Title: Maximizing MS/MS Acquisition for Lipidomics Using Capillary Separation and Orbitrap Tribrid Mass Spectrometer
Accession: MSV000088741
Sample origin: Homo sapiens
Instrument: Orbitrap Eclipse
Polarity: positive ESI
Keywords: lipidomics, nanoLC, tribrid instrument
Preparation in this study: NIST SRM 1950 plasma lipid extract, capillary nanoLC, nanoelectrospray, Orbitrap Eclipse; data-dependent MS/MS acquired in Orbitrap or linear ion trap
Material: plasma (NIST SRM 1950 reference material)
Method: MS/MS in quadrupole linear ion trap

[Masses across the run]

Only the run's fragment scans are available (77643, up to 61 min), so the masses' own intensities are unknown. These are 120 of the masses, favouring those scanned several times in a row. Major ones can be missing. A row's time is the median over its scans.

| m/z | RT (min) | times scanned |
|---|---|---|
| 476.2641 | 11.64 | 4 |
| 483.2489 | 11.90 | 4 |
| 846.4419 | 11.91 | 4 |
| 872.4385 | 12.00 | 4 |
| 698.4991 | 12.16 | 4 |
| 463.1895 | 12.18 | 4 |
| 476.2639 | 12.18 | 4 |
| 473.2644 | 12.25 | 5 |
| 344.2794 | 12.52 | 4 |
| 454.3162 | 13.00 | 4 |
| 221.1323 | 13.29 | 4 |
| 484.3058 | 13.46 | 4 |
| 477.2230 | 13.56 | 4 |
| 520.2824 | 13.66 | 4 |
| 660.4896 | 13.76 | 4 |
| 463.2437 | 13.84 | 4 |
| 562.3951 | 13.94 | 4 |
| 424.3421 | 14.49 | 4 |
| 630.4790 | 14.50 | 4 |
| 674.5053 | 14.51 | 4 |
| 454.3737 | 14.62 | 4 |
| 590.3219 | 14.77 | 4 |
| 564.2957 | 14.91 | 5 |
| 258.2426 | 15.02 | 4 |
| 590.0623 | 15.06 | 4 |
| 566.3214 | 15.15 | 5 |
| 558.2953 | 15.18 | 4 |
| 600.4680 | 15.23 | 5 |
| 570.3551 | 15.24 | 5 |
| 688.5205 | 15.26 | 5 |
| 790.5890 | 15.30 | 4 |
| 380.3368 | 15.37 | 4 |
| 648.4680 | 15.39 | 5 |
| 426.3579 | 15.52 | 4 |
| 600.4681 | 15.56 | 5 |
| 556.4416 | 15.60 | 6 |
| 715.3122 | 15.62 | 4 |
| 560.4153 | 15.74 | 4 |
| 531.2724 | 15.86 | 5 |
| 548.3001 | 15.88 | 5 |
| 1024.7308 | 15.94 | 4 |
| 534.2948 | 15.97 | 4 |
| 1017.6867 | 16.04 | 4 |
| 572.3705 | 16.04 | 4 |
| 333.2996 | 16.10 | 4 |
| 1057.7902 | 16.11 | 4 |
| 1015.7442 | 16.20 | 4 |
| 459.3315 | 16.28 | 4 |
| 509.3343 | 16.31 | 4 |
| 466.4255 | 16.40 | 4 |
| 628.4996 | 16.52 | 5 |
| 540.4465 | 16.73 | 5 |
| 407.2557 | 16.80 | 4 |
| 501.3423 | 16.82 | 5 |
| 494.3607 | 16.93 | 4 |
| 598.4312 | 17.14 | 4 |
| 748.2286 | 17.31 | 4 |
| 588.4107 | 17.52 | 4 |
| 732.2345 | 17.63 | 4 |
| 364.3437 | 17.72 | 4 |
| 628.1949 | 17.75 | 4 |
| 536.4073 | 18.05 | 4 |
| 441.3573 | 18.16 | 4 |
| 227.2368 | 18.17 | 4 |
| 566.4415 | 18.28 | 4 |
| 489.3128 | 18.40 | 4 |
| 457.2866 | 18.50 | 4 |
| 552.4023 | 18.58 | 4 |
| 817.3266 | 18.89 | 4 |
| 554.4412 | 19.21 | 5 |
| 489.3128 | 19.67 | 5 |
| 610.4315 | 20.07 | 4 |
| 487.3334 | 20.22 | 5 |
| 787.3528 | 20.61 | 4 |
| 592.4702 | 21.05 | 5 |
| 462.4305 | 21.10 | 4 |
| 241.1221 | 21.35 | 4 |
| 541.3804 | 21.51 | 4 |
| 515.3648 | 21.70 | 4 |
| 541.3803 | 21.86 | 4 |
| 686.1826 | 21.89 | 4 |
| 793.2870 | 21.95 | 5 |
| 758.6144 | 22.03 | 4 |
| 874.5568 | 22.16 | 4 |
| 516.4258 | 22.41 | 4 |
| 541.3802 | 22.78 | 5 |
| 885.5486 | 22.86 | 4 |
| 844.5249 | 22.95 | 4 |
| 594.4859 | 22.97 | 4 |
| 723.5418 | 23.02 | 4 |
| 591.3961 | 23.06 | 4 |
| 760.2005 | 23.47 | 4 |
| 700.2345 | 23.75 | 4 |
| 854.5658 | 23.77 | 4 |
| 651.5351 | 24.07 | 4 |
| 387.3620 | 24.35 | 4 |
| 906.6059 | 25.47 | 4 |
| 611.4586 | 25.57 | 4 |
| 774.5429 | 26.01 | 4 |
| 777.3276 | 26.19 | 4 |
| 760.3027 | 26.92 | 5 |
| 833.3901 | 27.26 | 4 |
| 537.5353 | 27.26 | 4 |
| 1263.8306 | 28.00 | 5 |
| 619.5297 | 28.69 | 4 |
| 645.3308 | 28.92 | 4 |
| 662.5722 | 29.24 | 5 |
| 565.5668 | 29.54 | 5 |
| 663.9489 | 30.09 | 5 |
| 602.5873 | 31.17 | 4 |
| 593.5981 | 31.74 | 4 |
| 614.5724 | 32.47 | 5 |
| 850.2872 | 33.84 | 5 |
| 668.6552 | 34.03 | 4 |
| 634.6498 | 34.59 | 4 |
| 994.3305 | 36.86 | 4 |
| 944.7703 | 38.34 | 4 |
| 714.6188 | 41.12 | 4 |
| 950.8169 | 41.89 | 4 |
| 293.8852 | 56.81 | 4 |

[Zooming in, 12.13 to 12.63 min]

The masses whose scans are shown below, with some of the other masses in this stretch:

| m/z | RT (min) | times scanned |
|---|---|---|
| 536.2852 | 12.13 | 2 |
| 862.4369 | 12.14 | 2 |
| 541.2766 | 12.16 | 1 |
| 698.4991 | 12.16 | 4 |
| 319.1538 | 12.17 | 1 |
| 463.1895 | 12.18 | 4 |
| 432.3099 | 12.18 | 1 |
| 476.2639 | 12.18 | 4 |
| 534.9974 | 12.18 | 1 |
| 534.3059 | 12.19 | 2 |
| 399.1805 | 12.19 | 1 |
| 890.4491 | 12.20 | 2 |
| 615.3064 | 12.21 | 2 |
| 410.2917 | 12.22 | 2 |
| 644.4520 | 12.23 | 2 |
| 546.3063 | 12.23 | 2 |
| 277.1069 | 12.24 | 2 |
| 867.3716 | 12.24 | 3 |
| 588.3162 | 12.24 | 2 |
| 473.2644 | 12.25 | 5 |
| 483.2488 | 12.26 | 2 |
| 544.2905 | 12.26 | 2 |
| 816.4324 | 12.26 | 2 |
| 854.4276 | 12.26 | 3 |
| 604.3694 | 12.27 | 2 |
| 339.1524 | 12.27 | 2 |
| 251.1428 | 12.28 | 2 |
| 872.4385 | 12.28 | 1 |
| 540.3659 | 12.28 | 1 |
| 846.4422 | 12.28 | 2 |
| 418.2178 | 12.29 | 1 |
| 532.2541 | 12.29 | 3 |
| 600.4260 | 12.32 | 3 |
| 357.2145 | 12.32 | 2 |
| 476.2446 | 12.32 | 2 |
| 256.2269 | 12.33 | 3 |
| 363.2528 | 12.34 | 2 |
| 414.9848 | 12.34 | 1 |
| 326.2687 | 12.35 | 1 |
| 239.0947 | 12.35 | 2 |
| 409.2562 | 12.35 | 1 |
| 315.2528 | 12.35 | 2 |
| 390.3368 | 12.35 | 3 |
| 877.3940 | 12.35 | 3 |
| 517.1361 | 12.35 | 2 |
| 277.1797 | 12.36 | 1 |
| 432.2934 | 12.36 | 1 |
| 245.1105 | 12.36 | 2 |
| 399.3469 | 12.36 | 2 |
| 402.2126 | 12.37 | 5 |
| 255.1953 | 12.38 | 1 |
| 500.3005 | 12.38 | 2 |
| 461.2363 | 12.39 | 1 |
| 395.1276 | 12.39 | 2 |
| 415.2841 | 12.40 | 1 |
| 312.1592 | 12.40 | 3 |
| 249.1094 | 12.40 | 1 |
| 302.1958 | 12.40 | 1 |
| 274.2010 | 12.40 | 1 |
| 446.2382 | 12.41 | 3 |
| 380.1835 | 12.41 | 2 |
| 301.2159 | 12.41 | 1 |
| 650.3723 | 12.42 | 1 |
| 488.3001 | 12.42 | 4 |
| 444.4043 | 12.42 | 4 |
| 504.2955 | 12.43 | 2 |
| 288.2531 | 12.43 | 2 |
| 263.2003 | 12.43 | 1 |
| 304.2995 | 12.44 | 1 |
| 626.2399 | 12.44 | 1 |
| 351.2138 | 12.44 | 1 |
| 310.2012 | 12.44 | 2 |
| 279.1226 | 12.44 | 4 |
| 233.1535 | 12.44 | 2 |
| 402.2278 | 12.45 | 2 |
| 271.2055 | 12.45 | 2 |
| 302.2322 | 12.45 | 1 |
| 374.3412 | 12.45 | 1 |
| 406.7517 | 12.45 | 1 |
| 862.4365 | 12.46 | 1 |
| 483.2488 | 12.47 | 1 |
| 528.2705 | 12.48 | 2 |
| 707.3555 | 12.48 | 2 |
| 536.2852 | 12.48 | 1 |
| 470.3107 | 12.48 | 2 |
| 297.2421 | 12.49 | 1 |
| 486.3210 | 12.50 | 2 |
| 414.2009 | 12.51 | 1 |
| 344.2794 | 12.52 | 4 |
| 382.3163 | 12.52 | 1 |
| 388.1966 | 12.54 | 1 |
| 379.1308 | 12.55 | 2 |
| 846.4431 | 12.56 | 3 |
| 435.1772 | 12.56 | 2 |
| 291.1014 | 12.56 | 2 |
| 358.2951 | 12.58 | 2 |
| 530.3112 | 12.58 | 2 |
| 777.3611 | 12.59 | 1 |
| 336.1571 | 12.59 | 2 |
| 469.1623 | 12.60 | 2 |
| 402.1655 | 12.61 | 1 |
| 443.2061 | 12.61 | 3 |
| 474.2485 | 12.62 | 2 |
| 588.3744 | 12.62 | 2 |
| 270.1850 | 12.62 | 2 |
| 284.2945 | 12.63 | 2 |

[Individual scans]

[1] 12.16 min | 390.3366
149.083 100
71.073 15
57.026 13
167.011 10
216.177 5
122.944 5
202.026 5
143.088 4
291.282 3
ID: Tentative composition C25H44NO2+. This scan alone may not settle the call.
Peaks:
149.083 C9H11NO+•

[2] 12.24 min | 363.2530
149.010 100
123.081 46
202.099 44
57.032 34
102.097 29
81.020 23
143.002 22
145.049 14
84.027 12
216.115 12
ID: Tentative composition C22H35O4+.

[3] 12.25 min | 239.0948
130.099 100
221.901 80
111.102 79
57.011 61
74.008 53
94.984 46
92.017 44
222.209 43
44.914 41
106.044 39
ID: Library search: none. No confident formula.

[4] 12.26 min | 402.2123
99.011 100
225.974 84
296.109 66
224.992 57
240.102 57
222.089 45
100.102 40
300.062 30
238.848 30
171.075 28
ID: Reads as siloxane background ion. This scan alone may not settle the call.

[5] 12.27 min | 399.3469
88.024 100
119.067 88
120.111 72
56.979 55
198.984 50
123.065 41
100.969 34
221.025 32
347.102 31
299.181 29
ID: Tentative composition C24H47O4+. This scan alone may not settle the call. Much of the strong signal is not assigned to this ion.

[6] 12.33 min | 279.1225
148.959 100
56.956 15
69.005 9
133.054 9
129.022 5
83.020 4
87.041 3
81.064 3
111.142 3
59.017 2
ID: The ion is C15H19O5+. This scan alone may not settle the call. Much of the strong signal is not assigned to this ion.

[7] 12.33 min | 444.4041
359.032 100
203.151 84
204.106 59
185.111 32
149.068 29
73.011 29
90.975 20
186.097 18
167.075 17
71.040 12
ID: Tentative composition C26H54NO4+. Much of the strong signal is not assigned to this ion.

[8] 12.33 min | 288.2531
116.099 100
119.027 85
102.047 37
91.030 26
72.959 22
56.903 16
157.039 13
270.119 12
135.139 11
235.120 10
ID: Tentative composition C16H34NO3+.

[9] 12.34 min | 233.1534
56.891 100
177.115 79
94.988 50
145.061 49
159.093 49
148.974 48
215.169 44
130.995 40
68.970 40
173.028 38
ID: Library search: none. No confident formula.

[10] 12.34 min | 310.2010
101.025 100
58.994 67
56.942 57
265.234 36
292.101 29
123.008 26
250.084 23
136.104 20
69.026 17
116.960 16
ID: Tentative composition C17H28NO4+. Much of the strong signal is not assigned to this ion.

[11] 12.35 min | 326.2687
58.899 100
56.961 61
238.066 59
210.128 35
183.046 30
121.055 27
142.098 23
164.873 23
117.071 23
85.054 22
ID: Tentative composition C19H36NO3+. Much of the strong signal is not assigned to this ion.

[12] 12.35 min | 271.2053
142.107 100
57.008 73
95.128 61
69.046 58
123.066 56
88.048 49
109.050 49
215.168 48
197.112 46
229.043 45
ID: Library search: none. No confident formula.

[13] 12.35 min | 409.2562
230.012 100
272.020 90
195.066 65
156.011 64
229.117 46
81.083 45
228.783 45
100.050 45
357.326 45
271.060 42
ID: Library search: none. No confident formula.

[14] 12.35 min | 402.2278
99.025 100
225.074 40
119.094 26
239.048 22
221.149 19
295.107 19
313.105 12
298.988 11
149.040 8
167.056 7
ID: Reads as siloxane background ion. This scan alone may not settle the call.

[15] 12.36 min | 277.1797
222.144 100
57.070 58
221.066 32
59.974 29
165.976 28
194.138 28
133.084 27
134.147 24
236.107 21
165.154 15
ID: Tentative composition C17H25O3+. This ion alone may not settle the call. Much of the strong signal is not assigned to this ion.

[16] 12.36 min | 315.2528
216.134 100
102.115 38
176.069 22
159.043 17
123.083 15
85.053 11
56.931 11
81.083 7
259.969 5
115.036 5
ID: Tentative composition C18H35O4+.

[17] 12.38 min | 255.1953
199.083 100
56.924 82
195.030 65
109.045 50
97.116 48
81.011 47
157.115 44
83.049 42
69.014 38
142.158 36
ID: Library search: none. No confident formula.

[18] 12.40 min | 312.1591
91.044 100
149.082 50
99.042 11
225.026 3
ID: Tentative composition C19H22NO3+. This scan alone may not settle the call. Much of the strong signal is not assigned to this ion.

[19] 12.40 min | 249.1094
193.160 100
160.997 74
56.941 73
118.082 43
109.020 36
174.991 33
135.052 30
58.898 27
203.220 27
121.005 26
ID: Tentative composition C12H18NaO4+. This ion alone may not settle the call. Much of the strong signal is not assigned to this ion.

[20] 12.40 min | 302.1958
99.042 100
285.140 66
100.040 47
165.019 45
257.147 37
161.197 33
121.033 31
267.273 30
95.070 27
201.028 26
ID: Tentative composition C15H28NO5+. This scan alone may not settle the call. Much of the strong signal is not assigned to this ion.

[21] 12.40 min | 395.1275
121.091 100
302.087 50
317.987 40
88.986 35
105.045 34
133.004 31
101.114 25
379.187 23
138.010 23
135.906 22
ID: The ion is C26H19O4+. This scan alone may not settle the call. Much of the strong signal is not assigned to this ion.

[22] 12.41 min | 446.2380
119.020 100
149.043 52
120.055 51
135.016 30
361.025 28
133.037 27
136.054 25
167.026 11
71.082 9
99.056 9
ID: Tentative composition C21H36NO9+. This scan alone may not settle the call.
Peaks:
149.043 C5H9O5+

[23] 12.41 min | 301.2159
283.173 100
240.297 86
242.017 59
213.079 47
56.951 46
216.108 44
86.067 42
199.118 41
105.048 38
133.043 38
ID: Tentative composition C20H29O2+. This ion alone may not settle the call.

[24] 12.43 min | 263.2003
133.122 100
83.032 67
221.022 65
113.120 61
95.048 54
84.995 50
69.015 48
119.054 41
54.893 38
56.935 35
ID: Tentative composition C17H27O2+. Much of the strong signal is not assigned to this ion.

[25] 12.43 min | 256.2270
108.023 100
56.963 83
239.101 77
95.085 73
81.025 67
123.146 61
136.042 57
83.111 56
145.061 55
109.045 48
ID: Tentative composition C15H30NO2+. Much of the strong signal is not assigned to this ion.

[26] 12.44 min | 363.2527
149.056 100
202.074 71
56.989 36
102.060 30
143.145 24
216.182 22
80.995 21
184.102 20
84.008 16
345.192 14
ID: Tentative composition C22H35O4+. Much of the strong signal is not assigned to this ion.

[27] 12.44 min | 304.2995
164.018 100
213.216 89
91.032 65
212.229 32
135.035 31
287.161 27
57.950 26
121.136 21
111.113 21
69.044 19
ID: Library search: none. No confident formula.

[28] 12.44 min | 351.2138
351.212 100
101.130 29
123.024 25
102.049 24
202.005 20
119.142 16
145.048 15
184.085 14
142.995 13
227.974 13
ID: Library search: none. No confident formula.

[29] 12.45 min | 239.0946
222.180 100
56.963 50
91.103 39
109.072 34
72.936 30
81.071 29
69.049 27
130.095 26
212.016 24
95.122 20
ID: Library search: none. No confident formula.

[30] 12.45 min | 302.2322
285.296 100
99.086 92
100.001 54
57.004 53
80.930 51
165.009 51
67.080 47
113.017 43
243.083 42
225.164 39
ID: The ion is C16H32NO4+. This scan alone may not settle the call. Much of the strong signal is not assigned to this ion.

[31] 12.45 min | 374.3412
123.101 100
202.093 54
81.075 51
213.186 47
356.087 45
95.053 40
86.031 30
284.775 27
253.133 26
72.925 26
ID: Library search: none. No confident formula.

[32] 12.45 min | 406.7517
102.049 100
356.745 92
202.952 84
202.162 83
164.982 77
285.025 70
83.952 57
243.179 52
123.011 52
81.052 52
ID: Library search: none. No confident formula.

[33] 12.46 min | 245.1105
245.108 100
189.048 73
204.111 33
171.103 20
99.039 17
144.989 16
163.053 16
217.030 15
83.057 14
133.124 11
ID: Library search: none. No confident formula. Precursor loses C4H8 to 189.048, C6H10O5 to 83.057.

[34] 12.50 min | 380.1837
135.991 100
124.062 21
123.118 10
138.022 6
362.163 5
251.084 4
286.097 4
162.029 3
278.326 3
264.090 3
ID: Tentative composition C21H27NNaO4+. This ion alone may not settle the call. Much of the strong signal is not assigned to this ion.

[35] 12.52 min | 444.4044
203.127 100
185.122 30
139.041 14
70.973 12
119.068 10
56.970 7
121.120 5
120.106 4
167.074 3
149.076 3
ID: The ion is C26H54NO4+. Likely class: Fatty Acyls.
Possible structures for C26H50O4 [M+NH4]+ (probability):
Dioctyl sebacate, CCCCCCCCOC(=O)CCCCCCCCC(=O)OCCCCCCCC (0.29)
bis (2ethylhexyl) sebacate, CCCCC(CC)COC(=O)CCCCCCCCC(=O)OCC(CC)CCCC (0.13)
10-O-octan-2-yl 1-O-octyl decanedioate, CCCCCCCCOC(=O)CCCCCCCCC(=O)OC(C)CCCCCC (0.08)
10-O-decan-2-yl 1-O-hexyl decanedioate, CCCCCCCCC(C)OC(=O)CCCCCCCCC(=O)OCCCCCC (0.04)
7-O-hexadecyl 1-O-propyl heptanedioate, CCCCCCCCCCCCCCCCOC(=O)CCCCCC(=O)OCCC (0.04)
none of these (0.42)
Peaks:
203.127 C10H19O4+

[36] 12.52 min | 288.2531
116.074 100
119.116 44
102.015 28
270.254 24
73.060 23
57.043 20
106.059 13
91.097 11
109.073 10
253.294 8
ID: Tentative composition C16H34NO3+.

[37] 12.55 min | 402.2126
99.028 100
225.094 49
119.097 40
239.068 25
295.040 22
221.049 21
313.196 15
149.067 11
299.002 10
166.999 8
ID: Reads as siloxane background ion. This scan alone may not settle the call.

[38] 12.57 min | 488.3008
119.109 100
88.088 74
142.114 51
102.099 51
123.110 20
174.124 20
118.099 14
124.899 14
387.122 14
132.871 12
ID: Tentative composition C28H42NO6+. This scan alone may not settle the call.

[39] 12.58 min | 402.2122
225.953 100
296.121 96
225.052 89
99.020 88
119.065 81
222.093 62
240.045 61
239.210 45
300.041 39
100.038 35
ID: Reads as siloxane background ion. This scan alone may not settle the call.

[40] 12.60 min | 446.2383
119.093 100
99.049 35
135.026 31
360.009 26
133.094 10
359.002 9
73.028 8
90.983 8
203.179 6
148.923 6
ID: Tentative composition C21H36NO9+. This scan alone may not settle the call.

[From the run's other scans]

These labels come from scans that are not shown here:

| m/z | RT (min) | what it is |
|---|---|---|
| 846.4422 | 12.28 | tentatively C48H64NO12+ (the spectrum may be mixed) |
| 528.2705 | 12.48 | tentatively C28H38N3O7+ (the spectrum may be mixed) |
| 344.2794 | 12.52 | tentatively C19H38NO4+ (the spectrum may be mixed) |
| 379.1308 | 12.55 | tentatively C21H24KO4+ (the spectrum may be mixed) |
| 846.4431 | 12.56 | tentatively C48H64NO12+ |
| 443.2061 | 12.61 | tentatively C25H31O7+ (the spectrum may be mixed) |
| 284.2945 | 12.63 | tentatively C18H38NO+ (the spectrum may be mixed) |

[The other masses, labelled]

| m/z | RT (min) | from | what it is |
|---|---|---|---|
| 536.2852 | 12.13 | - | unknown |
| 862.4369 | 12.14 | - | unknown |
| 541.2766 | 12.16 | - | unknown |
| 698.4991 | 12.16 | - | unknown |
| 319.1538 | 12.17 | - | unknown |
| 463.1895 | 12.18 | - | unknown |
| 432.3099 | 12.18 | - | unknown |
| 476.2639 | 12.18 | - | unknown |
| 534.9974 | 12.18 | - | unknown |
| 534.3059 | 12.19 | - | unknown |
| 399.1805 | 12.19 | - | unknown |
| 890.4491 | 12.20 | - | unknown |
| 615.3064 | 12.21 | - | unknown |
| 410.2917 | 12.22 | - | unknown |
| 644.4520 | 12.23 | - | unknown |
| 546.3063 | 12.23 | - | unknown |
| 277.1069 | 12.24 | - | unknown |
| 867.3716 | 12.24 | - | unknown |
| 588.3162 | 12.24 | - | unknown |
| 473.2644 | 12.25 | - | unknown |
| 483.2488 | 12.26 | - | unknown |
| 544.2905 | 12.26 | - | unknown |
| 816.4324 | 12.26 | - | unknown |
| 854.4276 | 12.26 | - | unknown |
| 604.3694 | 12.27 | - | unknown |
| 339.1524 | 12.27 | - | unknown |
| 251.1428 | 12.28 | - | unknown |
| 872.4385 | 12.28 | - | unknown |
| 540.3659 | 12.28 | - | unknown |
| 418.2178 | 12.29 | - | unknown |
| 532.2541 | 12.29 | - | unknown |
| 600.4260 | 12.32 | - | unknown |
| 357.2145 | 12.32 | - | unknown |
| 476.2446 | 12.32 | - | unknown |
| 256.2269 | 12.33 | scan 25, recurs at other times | tentatively C15H30NO2+ (the spectrum may be mixed) (perhaps background, or a peak's tail) |
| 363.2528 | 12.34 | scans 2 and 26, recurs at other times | tentatively C22H35O4+ (perhaps background, or a peak's tail) |
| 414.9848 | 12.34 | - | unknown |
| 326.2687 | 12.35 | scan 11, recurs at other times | tentatively C19H36NO3+ (the spectrum may be mixed) (perhaps background, or a peak's tail) |
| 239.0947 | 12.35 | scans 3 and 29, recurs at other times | unknown (perhaps background, or a peak's tail) |
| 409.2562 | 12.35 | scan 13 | unknown |
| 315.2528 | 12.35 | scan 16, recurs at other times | tentatively C18H35O4+ (perhaps background, or a peak's tail) |
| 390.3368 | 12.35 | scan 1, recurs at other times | tentatively C25H44NO2+ (perhaps background, or a peak's tail) |
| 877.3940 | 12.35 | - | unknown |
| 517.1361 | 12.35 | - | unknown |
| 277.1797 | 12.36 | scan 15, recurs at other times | tentatively C17H25O3+ (the spectrum may be mixed) (perhaps background, or a peak's tail) |
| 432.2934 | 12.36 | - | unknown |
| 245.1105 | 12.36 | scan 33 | unknown |
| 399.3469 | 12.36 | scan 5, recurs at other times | tentatively C24H47O4+ (the spectrum may be mixed) (perhaps background, or a peak's tail) |
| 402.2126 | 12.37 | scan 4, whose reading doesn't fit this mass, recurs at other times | unknown (perhaps background, or a peak's tail) |
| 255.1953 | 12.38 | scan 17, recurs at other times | unknown (perhaps background, or a peak's tail) |
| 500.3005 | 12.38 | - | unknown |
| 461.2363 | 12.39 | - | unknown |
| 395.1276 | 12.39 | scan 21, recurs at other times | probably C26H19O4+ (the spectrum may be mixed) (perhaps background, or a peak's tail) |
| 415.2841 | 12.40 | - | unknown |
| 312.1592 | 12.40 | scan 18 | tentatively C19H22NO3+ (the spectrum may be mixed) |
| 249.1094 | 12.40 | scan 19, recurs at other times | tentatively C12H18NaO4+ (the spectrum may be mixed) (perhaps background, or a peak's tail) |
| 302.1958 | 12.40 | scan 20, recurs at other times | tentatively C15H28NO5+ (the spectrum may be mixed) (perhaps background, or a peak's tail) |
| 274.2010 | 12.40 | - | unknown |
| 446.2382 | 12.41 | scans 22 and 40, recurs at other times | tentatively C21H36NO9+ (perhaps background, or a peak's tail) |
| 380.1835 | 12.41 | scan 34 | tentatively C21H27NNaO4+ (the spectrum may be mixed) |
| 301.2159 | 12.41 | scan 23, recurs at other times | tentatively C20H29O2+ (perhaps background, or a peak's tail) |
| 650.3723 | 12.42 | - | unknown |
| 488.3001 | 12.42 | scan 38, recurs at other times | tentatively C28H42NO6+ (perhaps background, or a peak's tail) |
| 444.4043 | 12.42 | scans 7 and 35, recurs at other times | tentatively C26H54NO4+ (the spectrum may be mixed) (perhaps background, or a peak's tail) |
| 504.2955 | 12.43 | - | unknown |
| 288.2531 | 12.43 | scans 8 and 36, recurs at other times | tentatively C16H34NO3+ (perhaps background, or a peak's tail) |
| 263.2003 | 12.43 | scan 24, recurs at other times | tentatively C17H27O2+ (the spectrum may be mixed) (perhaps background, or a peak's tail) |
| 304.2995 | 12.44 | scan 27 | unknown |
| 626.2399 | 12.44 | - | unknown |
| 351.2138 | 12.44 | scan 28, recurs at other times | unknown (perhaps background, or a peak's tail) |
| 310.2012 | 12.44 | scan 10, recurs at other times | tentatively C17H28NO4+ (the spectrum may be mixed) (perhaps background, or a peak's tail) |
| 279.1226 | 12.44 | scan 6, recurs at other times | probably C15H19O5+ (the spectrum may be mixed) (perhaps background, or a peak's tail) |
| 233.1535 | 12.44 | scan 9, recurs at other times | unknown (perhaps background, or a peak's tail) |
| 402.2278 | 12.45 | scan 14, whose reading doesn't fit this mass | unknown |
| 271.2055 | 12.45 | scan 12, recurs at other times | unknown (perhaps background, or a peak's tail) |
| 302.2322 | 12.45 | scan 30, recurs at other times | probably C16H32NO4+ (the spectrum may be mixed) (perhaps background, or a peak's tail) |
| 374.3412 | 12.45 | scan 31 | unknown |
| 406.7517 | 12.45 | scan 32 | unknown |
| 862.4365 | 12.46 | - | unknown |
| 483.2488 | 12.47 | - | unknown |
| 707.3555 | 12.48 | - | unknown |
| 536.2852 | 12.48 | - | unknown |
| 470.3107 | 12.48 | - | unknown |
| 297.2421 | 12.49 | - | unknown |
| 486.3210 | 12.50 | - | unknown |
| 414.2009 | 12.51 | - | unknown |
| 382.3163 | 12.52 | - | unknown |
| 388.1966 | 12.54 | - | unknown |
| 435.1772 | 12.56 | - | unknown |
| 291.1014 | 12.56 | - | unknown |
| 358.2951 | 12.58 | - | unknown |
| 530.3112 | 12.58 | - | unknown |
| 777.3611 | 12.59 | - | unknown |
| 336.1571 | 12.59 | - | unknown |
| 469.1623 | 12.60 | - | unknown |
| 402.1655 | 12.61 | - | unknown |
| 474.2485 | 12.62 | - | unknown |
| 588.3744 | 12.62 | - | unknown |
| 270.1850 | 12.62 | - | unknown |